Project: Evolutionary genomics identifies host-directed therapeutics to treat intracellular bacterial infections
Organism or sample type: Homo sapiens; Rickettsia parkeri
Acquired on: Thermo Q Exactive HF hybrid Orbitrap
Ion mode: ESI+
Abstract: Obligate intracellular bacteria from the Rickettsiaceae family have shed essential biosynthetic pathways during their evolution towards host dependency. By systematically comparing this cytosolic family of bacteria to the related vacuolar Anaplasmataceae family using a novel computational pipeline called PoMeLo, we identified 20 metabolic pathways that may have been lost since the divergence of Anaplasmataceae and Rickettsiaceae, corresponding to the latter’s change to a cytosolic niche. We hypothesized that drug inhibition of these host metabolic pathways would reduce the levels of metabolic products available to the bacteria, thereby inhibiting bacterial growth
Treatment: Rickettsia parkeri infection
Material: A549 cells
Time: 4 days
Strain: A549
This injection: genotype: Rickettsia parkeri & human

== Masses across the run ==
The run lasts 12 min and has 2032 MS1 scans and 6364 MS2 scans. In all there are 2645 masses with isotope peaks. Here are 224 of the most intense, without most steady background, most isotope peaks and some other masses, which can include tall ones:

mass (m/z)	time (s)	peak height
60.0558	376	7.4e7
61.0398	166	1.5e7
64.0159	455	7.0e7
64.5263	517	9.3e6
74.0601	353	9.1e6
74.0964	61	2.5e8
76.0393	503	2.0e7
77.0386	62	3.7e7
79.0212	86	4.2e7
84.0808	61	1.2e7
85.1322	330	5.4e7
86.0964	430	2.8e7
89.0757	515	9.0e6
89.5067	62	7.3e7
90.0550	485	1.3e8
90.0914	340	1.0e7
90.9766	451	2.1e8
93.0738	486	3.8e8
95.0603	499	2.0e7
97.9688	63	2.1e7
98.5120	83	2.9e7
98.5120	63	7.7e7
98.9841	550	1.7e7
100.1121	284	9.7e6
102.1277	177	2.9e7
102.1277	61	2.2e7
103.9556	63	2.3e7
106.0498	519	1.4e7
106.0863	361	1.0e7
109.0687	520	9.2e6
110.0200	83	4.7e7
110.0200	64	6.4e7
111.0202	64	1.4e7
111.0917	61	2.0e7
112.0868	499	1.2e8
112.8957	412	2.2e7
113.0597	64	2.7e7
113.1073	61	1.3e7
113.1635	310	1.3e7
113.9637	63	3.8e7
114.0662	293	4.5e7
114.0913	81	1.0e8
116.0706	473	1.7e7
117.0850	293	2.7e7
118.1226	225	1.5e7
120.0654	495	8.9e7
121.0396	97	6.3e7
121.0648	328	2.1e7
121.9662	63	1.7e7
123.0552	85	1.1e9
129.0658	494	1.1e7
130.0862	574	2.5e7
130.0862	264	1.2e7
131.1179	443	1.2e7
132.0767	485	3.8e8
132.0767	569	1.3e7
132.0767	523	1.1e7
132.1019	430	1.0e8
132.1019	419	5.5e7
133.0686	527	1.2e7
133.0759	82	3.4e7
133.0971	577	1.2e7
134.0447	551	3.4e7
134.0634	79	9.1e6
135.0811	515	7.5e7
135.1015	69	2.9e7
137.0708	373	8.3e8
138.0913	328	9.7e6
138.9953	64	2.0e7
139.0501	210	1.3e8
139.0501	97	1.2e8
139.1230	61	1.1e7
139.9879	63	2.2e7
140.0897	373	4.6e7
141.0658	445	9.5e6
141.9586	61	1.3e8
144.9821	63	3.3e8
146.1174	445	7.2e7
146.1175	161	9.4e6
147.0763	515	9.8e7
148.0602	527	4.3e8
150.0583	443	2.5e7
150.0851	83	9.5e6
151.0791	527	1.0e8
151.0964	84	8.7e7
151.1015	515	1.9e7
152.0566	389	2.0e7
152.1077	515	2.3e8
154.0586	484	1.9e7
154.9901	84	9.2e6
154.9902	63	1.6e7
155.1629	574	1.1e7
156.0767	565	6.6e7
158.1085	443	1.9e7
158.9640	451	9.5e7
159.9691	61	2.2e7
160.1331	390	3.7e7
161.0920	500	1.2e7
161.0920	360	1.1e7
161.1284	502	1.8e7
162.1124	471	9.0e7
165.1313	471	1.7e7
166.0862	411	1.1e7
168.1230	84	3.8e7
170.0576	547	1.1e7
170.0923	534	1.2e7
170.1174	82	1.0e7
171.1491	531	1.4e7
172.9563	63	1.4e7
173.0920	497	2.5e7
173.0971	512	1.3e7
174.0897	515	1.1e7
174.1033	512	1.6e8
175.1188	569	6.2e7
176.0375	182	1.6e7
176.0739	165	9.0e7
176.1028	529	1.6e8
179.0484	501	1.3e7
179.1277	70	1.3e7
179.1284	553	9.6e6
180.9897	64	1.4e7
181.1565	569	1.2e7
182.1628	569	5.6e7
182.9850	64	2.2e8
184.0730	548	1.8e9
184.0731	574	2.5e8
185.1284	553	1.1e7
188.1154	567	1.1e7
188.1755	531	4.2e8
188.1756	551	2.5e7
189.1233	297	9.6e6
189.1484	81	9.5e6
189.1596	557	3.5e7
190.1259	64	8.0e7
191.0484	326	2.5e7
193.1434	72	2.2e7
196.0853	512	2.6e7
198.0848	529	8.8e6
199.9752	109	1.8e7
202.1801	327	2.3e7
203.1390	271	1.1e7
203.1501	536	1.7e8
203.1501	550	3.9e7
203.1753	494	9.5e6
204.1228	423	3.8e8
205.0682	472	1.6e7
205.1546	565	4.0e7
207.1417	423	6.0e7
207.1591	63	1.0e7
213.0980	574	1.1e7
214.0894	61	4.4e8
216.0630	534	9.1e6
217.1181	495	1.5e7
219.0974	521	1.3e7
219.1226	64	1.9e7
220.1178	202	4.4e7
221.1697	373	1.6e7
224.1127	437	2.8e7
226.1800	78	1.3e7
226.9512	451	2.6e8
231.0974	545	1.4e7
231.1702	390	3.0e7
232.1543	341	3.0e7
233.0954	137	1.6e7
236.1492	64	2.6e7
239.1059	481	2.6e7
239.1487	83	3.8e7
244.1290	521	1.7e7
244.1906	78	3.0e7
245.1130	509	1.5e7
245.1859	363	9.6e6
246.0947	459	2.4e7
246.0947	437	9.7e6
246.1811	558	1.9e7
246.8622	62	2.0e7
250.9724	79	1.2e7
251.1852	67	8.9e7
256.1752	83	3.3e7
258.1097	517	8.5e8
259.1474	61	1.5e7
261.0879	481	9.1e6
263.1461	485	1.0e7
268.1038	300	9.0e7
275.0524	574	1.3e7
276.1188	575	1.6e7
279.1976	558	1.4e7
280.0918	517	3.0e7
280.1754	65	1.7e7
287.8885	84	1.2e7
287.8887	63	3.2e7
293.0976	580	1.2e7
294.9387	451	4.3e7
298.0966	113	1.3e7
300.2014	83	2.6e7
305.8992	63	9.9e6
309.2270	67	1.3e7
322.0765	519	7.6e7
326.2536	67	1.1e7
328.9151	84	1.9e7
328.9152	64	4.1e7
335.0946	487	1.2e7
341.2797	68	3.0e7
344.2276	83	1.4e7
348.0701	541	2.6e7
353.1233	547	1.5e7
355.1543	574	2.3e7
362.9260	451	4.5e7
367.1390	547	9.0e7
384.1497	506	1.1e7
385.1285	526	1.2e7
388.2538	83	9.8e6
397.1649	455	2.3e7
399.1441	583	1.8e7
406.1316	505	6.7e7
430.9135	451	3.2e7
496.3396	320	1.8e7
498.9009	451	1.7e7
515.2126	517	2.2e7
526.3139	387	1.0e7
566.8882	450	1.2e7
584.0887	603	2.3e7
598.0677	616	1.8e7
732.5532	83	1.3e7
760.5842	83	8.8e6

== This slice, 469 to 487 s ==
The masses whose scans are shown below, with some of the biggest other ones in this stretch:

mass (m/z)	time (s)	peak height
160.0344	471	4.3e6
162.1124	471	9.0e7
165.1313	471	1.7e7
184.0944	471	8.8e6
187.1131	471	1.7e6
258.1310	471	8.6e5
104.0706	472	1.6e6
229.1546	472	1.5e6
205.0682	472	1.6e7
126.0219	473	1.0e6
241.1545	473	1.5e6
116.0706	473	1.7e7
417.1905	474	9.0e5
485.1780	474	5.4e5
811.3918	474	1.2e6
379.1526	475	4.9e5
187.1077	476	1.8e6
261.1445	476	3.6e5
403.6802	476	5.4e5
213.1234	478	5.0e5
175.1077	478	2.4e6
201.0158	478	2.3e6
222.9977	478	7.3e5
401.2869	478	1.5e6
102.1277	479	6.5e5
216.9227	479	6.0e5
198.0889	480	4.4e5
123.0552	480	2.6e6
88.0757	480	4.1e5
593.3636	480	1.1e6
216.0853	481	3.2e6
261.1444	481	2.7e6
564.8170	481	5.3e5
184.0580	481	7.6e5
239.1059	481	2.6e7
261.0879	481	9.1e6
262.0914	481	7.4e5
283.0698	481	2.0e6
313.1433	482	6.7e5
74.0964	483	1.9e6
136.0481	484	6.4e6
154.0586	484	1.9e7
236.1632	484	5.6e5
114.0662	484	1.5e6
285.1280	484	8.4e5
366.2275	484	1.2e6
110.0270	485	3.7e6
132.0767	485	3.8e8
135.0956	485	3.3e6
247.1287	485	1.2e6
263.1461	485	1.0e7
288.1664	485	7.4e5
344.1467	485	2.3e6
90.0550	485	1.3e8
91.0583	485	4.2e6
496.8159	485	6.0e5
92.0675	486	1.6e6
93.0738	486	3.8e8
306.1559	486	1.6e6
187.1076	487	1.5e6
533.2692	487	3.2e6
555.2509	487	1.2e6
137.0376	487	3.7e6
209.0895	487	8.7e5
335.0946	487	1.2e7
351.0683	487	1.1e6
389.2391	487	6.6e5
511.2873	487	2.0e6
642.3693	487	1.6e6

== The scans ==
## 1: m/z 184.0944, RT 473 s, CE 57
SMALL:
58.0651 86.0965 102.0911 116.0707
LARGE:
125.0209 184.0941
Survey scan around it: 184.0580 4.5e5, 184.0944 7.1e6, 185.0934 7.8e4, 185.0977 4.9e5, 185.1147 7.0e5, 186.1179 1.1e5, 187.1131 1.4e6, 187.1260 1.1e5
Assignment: Likely Carnitine, C[N+](C)(C)CC(O)CC(=O)O (C7H15NO3, [M+Na]+).
Possible structures for C7H16NO3 [M+Na]+ (probability): Carnitine, C[N+](C)(C)CC(O)CC(=O)O 72%; other 28%
Peaks: 116.0707 = C5H10NO2+; 125.0209 = C4H6NaO3+; 184.0941 = C7H15NNaO3+ (precursor)

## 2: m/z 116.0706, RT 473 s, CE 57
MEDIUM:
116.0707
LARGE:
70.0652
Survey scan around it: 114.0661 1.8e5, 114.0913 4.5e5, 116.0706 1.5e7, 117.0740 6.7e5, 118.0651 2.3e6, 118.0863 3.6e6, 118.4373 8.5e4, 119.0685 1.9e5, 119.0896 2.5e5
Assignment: C5H10NO2+; most likely C5H9NO2 as [M+H]+. No structure assigned. Likely class: Carboxylic acids and derivatives. This scan alone may not settle the call.
Possible structures for C5H9NO2 [M+H]+ (probability): Proline, O=C(O)C1CCCN1 29%; Allylglycine, C=CCC(N)C(=O)O 3%; other 68%
Peaks: 70.0652 = C4H8N+; 116.0707 = C5H10NO2+ (precursor)

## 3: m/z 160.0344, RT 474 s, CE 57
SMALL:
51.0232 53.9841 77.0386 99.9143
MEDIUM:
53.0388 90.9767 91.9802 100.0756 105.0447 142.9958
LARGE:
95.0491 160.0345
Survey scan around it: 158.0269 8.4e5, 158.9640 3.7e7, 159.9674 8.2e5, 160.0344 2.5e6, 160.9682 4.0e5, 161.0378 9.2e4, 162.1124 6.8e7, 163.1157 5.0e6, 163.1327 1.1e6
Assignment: Comes out with scan 2, and together they fit one molecule, C5H9NO2, as [M+H]+ there and [M+2Na-H]+ here. Going by this scan only: Reads as inorganic or metal-containing ion. This scan alone may not settle the call.

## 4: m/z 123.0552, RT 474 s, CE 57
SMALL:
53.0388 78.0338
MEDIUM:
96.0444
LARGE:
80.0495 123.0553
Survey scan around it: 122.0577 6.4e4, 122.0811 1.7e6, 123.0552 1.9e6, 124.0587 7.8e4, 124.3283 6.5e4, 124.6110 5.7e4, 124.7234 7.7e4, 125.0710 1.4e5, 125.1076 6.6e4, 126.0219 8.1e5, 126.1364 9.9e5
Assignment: Likely Nicotinamide, NC(=O)c1cccnc1 (C6H6N2O, [M+H]+). Likely class: Pyridines and derivatives.
Possible structures for C6H6N2O [M+H]+ (probability): Nicotinamide, NC(=O)c1cccnc1 89%; other 11%
Peaks: 53.0388 = C4H5+; 78.0338 = C5H4N+; 80.0495 = C5H6N+; 96.0444 = C5H6NO+; 123.0553 = C6H7N2O+ (precursor)

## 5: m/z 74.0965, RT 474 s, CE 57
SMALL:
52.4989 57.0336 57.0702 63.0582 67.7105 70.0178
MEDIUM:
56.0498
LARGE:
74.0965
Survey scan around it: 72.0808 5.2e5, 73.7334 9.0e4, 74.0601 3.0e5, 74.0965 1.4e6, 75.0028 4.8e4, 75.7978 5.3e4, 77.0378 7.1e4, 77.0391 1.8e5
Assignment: The ion is C4H12N+.

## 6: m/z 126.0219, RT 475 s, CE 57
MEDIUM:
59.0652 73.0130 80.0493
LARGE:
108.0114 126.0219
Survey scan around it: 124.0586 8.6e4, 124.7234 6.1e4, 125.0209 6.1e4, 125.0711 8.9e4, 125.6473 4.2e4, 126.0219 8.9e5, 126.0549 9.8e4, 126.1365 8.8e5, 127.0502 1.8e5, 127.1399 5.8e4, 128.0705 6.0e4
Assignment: C2H8NO3S+; most likely C2H7NO3S as [M+H]+. No structure assigned. The spectrum may be mixed.
Possible structures for C2H7NO3S [M+H]+ (probability): Taurine, NCCS(=O)(=O)O 44%; other 56%
Peaks: 108.0114 = C2H6NO2S+; 126.0219 = C2H8NO3S+ (precursor)

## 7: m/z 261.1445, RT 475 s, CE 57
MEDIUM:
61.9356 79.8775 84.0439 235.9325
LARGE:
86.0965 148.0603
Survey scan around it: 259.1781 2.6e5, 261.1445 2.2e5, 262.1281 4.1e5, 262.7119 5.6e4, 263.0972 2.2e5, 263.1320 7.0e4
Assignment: [M+H]+ of C11H20N2O5; probably Leu-Glu, CC(C)CC(N)C(=O)NC(CCC(=O)O)C(=O)O or a near isomer.
Peaks: 84.0439 = C4H6NO+; 86.0965 = C5H12N+; 148.0603 = C5H10NO4+

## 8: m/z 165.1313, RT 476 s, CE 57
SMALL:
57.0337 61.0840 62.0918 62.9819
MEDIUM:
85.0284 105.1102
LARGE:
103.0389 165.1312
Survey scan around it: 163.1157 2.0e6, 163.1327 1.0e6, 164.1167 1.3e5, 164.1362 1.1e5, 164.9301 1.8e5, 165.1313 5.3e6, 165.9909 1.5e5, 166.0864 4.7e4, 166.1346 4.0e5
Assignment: Losses from the precursor: C2H4O2 to 105.1102.

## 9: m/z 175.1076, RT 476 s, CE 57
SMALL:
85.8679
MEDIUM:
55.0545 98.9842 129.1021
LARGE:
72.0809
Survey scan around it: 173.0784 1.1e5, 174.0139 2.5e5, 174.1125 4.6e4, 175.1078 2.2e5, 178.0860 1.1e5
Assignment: [M+H]+ of C7H14N2O3; a weak lead is val-gly, CC(C)C(N)C(=O)NCC(=O)O or something close to it. Likely class: Carboxylic acids and derivatives.
Peaks: 55.0545 = C4H7+; 72.0809 = C4H10N+; 129.1021 = C6H13N2O+

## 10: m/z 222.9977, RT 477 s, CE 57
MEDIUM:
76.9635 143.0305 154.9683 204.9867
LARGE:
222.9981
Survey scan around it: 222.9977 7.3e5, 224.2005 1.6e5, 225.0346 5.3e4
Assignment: Tentatively Erythrose 4-phosphate, O=CC(O)C(O)COP(=O)(O)O (C4H9O7P, [M+Na]+).
Possible structures for C4H9O7P [M+Na]+ (probability): Erythrose 4-phosphate, O=CC(O)C(O)COP(=O)(O)O 56%; other 44%
Peaks: 143.0305 = C4H8NaO4+; 204.9867 = C4H7NaO6P+; 222.9981 = C4H9NaO7P+ (precursor)

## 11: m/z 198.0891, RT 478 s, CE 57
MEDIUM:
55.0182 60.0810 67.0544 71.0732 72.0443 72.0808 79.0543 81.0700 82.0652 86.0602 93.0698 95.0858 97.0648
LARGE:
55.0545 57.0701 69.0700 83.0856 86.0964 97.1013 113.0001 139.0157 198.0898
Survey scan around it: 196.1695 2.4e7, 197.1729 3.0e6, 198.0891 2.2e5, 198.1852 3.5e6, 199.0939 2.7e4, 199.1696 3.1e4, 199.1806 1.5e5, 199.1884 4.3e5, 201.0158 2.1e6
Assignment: Best ion formula, uncertain: C6H17NO4P+. This spectrum alone may not be enough to confirm it. The spectrum may be mixed.
Peaks: 55.0182 = C3H3O+; 55.0545 = C4H7+; 57.0701 = C4H9+; 60.0810 = C3H10N+; 67.0544 = C5H7+; 69.0700 = C5H9+; 72.0443 = C3H6NO+; 72.0808 = C4H10N+; 79.0543 = C6H7+; 81.0700 = C6H9+; 82.0652 = C5H8N+; 83.0856 = C6H11+; 86.0602 = C4H8NO+; 86.0964 = C5H12N+; 97.0648 = C6H9O+; 113.0001 = CH6O4P+; 139.0157 = C3H8O4P+; 198.0898 = C6H17NO4P+ (precursor)

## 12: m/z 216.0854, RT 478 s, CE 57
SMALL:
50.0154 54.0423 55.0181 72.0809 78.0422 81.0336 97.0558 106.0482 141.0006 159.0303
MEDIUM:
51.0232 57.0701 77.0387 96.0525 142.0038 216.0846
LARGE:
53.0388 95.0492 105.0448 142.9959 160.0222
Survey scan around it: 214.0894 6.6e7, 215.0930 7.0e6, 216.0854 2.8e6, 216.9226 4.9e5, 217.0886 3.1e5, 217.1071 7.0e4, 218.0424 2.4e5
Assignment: Losses from the precursor: C4H8 to 160.0222. Low-mass fragments fit 105.0448 C6H5N2+, 95.0492 C6H7O+, 77.0387 C6H5+, 57.0701 C4H9+, 53.0388 C4H5+, 51.0232 C4H3+.

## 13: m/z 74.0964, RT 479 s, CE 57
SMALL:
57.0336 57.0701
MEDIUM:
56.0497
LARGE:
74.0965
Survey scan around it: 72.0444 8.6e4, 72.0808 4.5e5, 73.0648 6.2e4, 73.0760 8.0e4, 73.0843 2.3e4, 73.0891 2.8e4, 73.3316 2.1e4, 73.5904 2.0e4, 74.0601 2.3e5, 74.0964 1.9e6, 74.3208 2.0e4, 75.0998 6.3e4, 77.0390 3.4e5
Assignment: Best ion formula, uncertain: C4H12N+.

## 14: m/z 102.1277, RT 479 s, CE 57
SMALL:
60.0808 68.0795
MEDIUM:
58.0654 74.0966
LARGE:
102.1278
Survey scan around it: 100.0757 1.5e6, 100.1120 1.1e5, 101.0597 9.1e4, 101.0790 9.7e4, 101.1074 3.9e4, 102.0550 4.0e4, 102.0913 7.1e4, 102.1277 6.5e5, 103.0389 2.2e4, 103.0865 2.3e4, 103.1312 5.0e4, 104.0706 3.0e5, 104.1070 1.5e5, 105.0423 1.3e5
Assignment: C6H16N+; most likely C6H15N as [M+H]+. No structure assigned. Likely class: Organonitrogen compounds.
Possible structures for C6H15N [M+H]+ (probability): Triethylamine, CCN(CC)CC 35%; hexylamine, CCCCCCN 20%; 1,3-Dimethylbutylamine, CC(C)CC(C)N 6%; Dipropylamine, CCCNCCC 3%; other 36%
Peaks: 58.0654 = C3H8N+; 60.0808 = C3H10N+; 74.0966 = C4H12N+; 102.1278 = C6H16N+ (precursor)

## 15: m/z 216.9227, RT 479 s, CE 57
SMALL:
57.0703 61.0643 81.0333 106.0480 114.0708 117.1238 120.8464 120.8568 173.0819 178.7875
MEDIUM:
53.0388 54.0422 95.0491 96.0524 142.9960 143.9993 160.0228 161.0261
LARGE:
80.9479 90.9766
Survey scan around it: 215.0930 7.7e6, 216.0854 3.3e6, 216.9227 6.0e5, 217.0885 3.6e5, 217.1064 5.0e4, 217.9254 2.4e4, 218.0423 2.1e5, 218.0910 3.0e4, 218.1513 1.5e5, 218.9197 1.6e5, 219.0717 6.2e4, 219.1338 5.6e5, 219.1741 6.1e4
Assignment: Reads as inorganic or metal-containing ion.

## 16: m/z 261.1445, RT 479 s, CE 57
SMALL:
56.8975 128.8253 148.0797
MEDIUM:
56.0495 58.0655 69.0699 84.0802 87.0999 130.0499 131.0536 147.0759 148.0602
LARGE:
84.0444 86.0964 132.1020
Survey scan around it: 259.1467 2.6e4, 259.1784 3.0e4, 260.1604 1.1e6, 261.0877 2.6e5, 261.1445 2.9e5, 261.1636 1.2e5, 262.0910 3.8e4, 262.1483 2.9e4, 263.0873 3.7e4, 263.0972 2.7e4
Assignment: [M+H]+ of C11H20N2O5; a weak lead is gamma-Glutamylleucine, CC(C)CC(NC(=O)CCC(N)C(=O)O)C(=O)O or something close to it. Likely class: Carboxylic acids and derivatives. The spectrum may be mixed.
Peaks: 56.0495 = C3H6N+; 58.0655 = C3H8N+; 69.0699 = C5H9+; 84.0444 = C4H6NO+; 84.0802 = C5H10N+; 86.0964 = C5H12N+; 130.0499 = C5H8NO3+; 132.1020 = C6H14NO2+; 147.0759 = C5H11N2O3+; 148.0602 = C5H10NO4+

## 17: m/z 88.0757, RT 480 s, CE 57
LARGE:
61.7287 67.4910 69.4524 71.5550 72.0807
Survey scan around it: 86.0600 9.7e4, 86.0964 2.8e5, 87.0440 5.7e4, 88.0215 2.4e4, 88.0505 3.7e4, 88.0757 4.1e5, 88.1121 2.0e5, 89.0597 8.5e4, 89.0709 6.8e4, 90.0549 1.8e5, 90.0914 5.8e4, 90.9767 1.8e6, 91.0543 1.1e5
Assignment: The ion is C4H10NO+. This scan alone may not settle the call. Much of the strong signal is not assigned to this ion.

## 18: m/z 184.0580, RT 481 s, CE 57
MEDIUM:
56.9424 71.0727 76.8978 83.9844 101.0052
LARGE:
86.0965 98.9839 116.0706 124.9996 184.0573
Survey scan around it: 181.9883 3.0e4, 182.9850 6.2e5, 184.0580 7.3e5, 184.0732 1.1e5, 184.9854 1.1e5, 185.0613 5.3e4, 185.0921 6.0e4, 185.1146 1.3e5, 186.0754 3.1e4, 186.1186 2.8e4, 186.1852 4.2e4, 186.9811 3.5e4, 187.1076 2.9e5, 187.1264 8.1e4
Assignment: C6H11NNaO4+; most likely C6H11NO4 as [M+Na]+. No structure assigned. This ion alone may not settle the call.
Peaks: 116.0706 = C5H10NO2+; 184.0573 = C6H11NNaO4+ (precursor)

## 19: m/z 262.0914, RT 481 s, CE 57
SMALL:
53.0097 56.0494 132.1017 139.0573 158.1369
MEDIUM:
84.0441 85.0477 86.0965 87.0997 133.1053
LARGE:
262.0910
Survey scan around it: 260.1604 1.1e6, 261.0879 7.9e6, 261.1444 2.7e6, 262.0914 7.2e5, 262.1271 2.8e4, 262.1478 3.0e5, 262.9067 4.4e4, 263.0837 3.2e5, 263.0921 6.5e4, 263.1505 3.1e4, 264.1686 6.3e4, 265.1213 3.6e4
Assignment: Likely 4-(2-Hydroxyethyl)-1-piperazineethanesulfonic acid, O=S(=O)(O)CCN1CCN(CCO)CC1 (C8H18N2O4S, [M+Na]+). Likely class: Diazinanes. The selected precursor is its M+1 isotope peak.

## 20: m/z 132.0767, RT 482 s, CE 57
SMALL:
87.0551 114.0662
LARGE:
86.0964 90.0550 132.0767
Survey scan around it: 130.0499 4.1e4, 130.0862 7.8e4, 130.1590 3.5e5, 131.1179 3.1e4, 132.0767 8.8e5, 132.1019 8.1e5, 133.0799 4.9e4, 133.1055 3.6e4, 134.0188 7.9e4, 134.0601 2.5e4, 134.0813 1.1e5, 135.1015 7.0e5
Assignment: Likely Creatine, CN(CC(=O)O)C(=N)N (C4H9N3O2, [M+H]+).
Possible structures for C4H9N3O2 [M+H]+ (probability): Creatine, CN(CC(=O)O)C(=N)N 89%; other 11%
Peaks: 87.0551 = C3H7N2O+; 90.0550 = C3H8NO2+; 132.0767 = C4H10N3O2+ (precursor)

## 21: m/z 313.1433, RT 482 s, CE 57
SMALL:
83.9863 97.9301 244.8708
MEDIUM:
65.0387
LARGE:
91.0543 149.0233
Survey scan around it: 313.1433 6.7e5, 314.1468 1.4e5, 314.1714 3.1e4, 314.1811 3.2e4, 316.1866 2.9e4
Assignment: [M+H]+ of C19H20O4; probably Benzyl butyl phthalate, CCCCOC(=O)c1ccccc1C(=O)OCc1ccccc1 or a near isomer. Likely class: Benzene and substituted derivatives.
Peaks: 65.0387 = C5H5+; 91.0543 = C7H7+; 149.0233 = C8H5O3+

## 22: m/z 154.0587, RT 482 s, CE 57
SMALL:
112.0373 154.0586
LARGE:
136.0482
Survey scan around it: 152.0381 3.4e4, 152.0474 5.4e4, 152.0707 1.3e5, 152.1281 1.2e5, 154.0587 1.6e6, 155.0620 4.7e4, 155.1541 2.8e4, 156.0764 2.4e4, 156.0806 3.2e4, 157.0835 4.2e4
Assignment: Comes out with scan 20, and together they fit one molecule, C4H9N3O2, as [M+H]+ there and [M+Na]+ here. Likely Creatine, CN(CC(=O)O)C(=N)N (C4H9N3O2, [M+Na]+). Likely class: Carboxylic acids and derivatives.
Possible structures for C4H9N3O2 [M+Na]+ (probability): Creatine, CN(CC(=O)O)C(=N)N 74%; other 26%
Peaks: 136.0482 = C4H7N3NaO+; 154.0586 = C4H9N3NaO2+ (precursor)

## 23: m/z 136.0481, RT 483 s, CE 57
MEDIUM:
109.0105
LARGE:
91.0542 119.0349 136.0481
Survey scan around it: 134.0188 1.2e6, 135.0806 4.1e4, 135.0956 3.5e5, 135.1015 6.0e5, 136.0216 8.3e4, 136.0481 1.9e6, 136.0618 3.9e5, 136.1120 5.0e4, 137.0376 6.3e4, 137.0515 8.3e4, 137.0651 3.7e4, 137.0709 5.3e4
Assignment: Best ion formula, uncertain: C4H7N3NaO+. This ion alone may not settle the call.

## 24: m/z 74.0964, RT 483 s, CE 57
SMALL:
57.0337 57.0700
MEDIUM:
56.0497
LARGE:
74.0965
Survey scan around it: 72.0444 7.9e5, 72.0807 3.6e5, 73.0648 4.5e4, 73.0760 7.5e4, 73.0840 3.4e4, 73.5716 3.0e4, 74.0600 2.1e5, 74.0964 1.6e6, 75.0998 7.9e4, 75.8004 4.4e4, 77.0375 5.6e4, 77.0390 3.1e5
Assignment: Best ion formula, uncertain: C4H12N+.

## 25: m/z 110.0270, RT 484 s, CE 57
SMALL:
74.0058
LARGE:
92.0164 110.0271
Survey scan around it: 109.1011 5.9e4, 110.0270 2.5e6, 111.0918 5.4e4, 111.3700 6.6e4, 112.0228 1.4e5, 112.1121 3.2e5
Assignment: Tentatively Hypotaurine, NCCS(=O)O (C2H7NO2S, [M+H]+).
Possible structures for C2H7NO2S [M+H]+ (probability): Hypotaurine, NCCS(=O)O 66%; other 34%
Peaks: 74.0058 = C2H4NS+; 92.0164 = C2H6NOS+; 110.0271 = C2H8NO2S+ (precursor)

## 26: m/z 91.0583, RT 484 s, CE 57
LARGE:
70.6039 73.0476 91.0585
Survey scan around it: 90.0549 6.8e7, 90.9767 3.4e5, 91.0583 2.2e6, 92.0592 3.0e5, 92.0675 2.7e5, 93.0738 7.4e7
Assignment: Best ion formula, uncertain: C3H8NO2+. The selected precursor is its M+1 isotope peak.

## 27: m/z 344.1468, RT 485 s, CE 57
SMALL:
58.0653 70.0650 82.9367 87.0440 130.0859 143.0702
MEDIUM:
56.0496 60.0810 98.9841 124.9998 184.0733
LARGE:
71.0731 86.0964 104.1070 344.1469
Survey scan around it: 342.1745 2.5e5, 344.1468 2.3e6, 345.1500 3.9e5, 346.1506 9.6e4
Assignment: Tentatively the lipid LPC 4:0;O (C12H26NO8P, [M+H]+).
Peaks: 56.0496 = C3H6N+; 58.0653 = C3H8N+; 60.0810 = C3H10N+; 86.0964 = C5H12N+; 87.0440 = C4H7O2+; 98.9841 = H4O4P+; 104.1070 = C5H14NO+; 124.9998 = C2H6O4P+; 184.0733 = C5H15NO4P+; 344.1469 = C12H27NO8P+ (precursor)

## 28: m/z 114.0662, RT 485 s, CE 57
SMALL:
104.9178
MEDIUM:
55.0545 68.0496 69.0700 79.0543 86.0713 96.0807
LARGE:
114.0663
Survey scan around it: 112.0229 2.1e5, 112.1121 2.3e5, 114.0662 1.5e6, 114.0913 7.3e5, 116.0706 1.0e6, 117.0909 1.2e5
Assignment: The ion is C4H8N3O+. This scan alone may not settle the call.

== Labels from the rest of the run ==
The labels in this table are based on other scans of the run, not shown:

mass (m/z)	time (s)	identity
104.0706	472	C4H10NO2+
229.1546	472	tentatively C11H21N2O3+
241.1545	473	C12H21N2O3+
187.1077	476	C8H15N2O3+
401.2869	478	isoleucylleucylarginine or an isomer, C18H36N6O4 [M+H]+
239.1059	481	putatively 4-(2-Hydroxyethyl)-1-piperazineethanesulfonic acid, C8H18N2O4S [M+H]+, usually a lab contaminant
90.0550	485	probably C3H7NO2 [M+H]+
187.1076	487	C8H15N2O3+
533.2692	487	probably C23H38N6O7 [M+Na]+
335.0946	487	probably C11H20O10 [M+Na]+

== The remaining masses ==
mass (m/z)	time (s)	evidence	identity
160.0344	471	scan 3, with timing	probably [M+2Na-H]+ of the molecule that gives 116.0706 (C5H9NO2)
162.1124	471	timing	probably [M+H]+ of the molecule that gives 184.0944 (likely Carnitine)
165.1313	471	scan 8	unassigned
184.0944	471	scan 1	likely Carnitine, C7H15NO3 [M+Na]+
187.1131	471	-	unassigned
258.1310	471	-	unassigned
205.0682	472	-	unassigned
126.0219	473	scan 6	probably C2H7NO3S [M+H]+ (the spectrum may be mixed)
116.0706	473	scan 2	probably C5H9NO2 [M+H]+
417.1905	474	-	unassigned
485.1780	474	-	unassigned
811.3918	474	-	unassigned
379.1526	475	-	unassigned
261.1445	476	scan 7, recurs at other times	likely Leu-Glu or an isomer, C11H20N2O5 [M+H]+ (perhaps background, or a peak's tail)
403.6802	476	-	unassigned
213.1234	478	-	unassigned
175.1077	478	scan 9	tentatively val-gly or an isomer, C7H14N2O3 [M+H]+
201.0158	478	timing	probably [M+H]+ of the molecule that gives 222.9977 (tentatively Erythrose 4-phosphate)
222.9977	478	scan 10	tentatively Erythrose 4-phosphate, C4H9O7P [M+Na]+
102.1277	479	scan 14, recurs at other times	probably C6H15N [M+H]+ (perhaps background, or a peak's tail)
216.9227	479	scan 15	probably an inorganic or metal-containing ion
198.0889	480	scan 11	tentatively C6H17NO4P+ (the spectrum may be mixed)
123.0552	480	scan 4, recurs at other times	likely Nicotinamide, C6H6N2O [M+H]+ (perhaps background, or a peak's tail)
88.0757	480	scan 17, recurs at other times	probably C4H10NO+ (the spectrum may be mixed) (perhaps background, or a peak's tail)
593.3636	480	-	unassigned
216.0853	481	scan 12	unassigned
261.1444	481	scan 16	tentatively gamma-Glutamylleucine or an isomer, C11H20N2O5 [M+H]+ (the spectrum may be mixed)
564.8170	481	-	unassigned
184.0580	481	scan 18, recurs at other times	probably C6H11NO4 [M+Na]+ (perhaps background, or a peak's tail)
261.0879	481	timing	probably [M+Na]+ of the molecule that gives 239.1059 (C8H18N2O4S), usually a lab contaminant
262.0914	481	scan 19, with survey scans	probably an isotope peak of 261.0879
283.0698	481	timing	probably [M+2Na-H]+ of the molecule that gives 239.1059 (C8H18N2O4S), usually a lab contaminant
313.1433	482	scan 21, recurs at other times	likely Benzyl butyl phthalate or an isomer, C19H20O4 [M+H]+, usually a lab contaminant (perhaps background, or a peak's tail)
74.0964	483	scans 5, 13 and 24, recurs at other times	probably C4H12N+ (perhaps background, or a peak's tail)
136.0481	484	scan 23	tentatively C4H7N3NaO+
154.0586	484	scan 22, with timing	probably [M+Na]+ of the molecule that gives 132.0767 (likely Creatine)
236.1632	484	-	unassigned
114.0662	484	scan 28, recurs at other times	probably C4H8N3O+ (perhaps background, or a peak's tail)
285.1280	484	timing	probably [2M+Na]+ of the molecule that gives 132.0767 (likely Creatine)
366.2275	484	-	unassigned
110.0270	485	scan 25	tentatively Hypotaurine, C2H7NO2S [M+H]+
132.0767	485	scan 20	likely Creatine, C4H9N3O2 [M+H]+
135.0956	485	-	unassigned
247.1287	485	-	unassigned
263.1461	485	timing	probably [2M+H]+ of the molecule that gives 132.0767 (likely Creatine)
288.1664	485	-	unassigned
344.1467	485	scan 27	tentatively LPC 4:0;O, C12H26NO8P [M+H]+
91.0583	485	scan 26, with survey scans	probably an isotope peak of 90.0550
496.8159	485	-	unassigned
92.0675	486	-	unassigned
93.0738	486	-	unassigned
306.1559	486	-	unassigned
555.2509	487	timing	probably [M+2Na-H]+ of the molecule that gives 533.2692 (C23H38N6O7)
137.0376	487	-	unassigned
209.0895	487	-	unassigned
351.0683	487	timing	probably [M+K]+ of the molecule that gives 335.0946 (C11H20O10)
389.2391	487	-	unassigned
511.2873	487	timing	probably [M+H]+ of the molecule that gives 533.2692 (C23H38N6O7)
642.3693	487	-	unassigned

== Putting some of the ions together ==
- At 471 s, 2 masses probably come from one molecule, likely Carnitine (C7H15NO3): 184.0944 [M+Na]+ and 162.1124 [M+H]+.
- At 473 s, 2 masses probably come from one molecule, C5H9NO2: 116.0706 [M+H]+ and 160.0344 [M+2Na-H]+.
- At 478 s, 2 masses probably come from one molecule, tentatively Erythrose 4-phosphate (C4H9O7P): 222.9977 [M+Na]+ and 201.0158 [M+H]+.
- At 481 s, 3 masses probably come from one molecule, putatively 4-(2-Hydroxyethyl)-1-piperazineethanesulfonic acid (C8H18N2O4S), usually a lab contaminant: 239.1059 [M+H]+, 261.0879 [M+Na]+ and 283.0698 [M+2Na-H]+.
- At 485 s, 4 masses probably come from one molecule, likely Creatine (C4H9N3O2): 132.0767 [M+H]+, 154.0586 [M+Na]+, 263.1461 [2M+H]+ and 285.1280 [2M+Na]+.
- At 487 s, 3 masses probably come from one molecule, C23H38N6O7: 533.2692 [M+Na]+, 511.2873 [M+H]+ and 555.2509 [M+2Na-H]+.
- At 487 s, 2 masses probably come from one molecule, C11H20O10: 335.0946 [M+Na]+ and 351.0683 [M+K]+.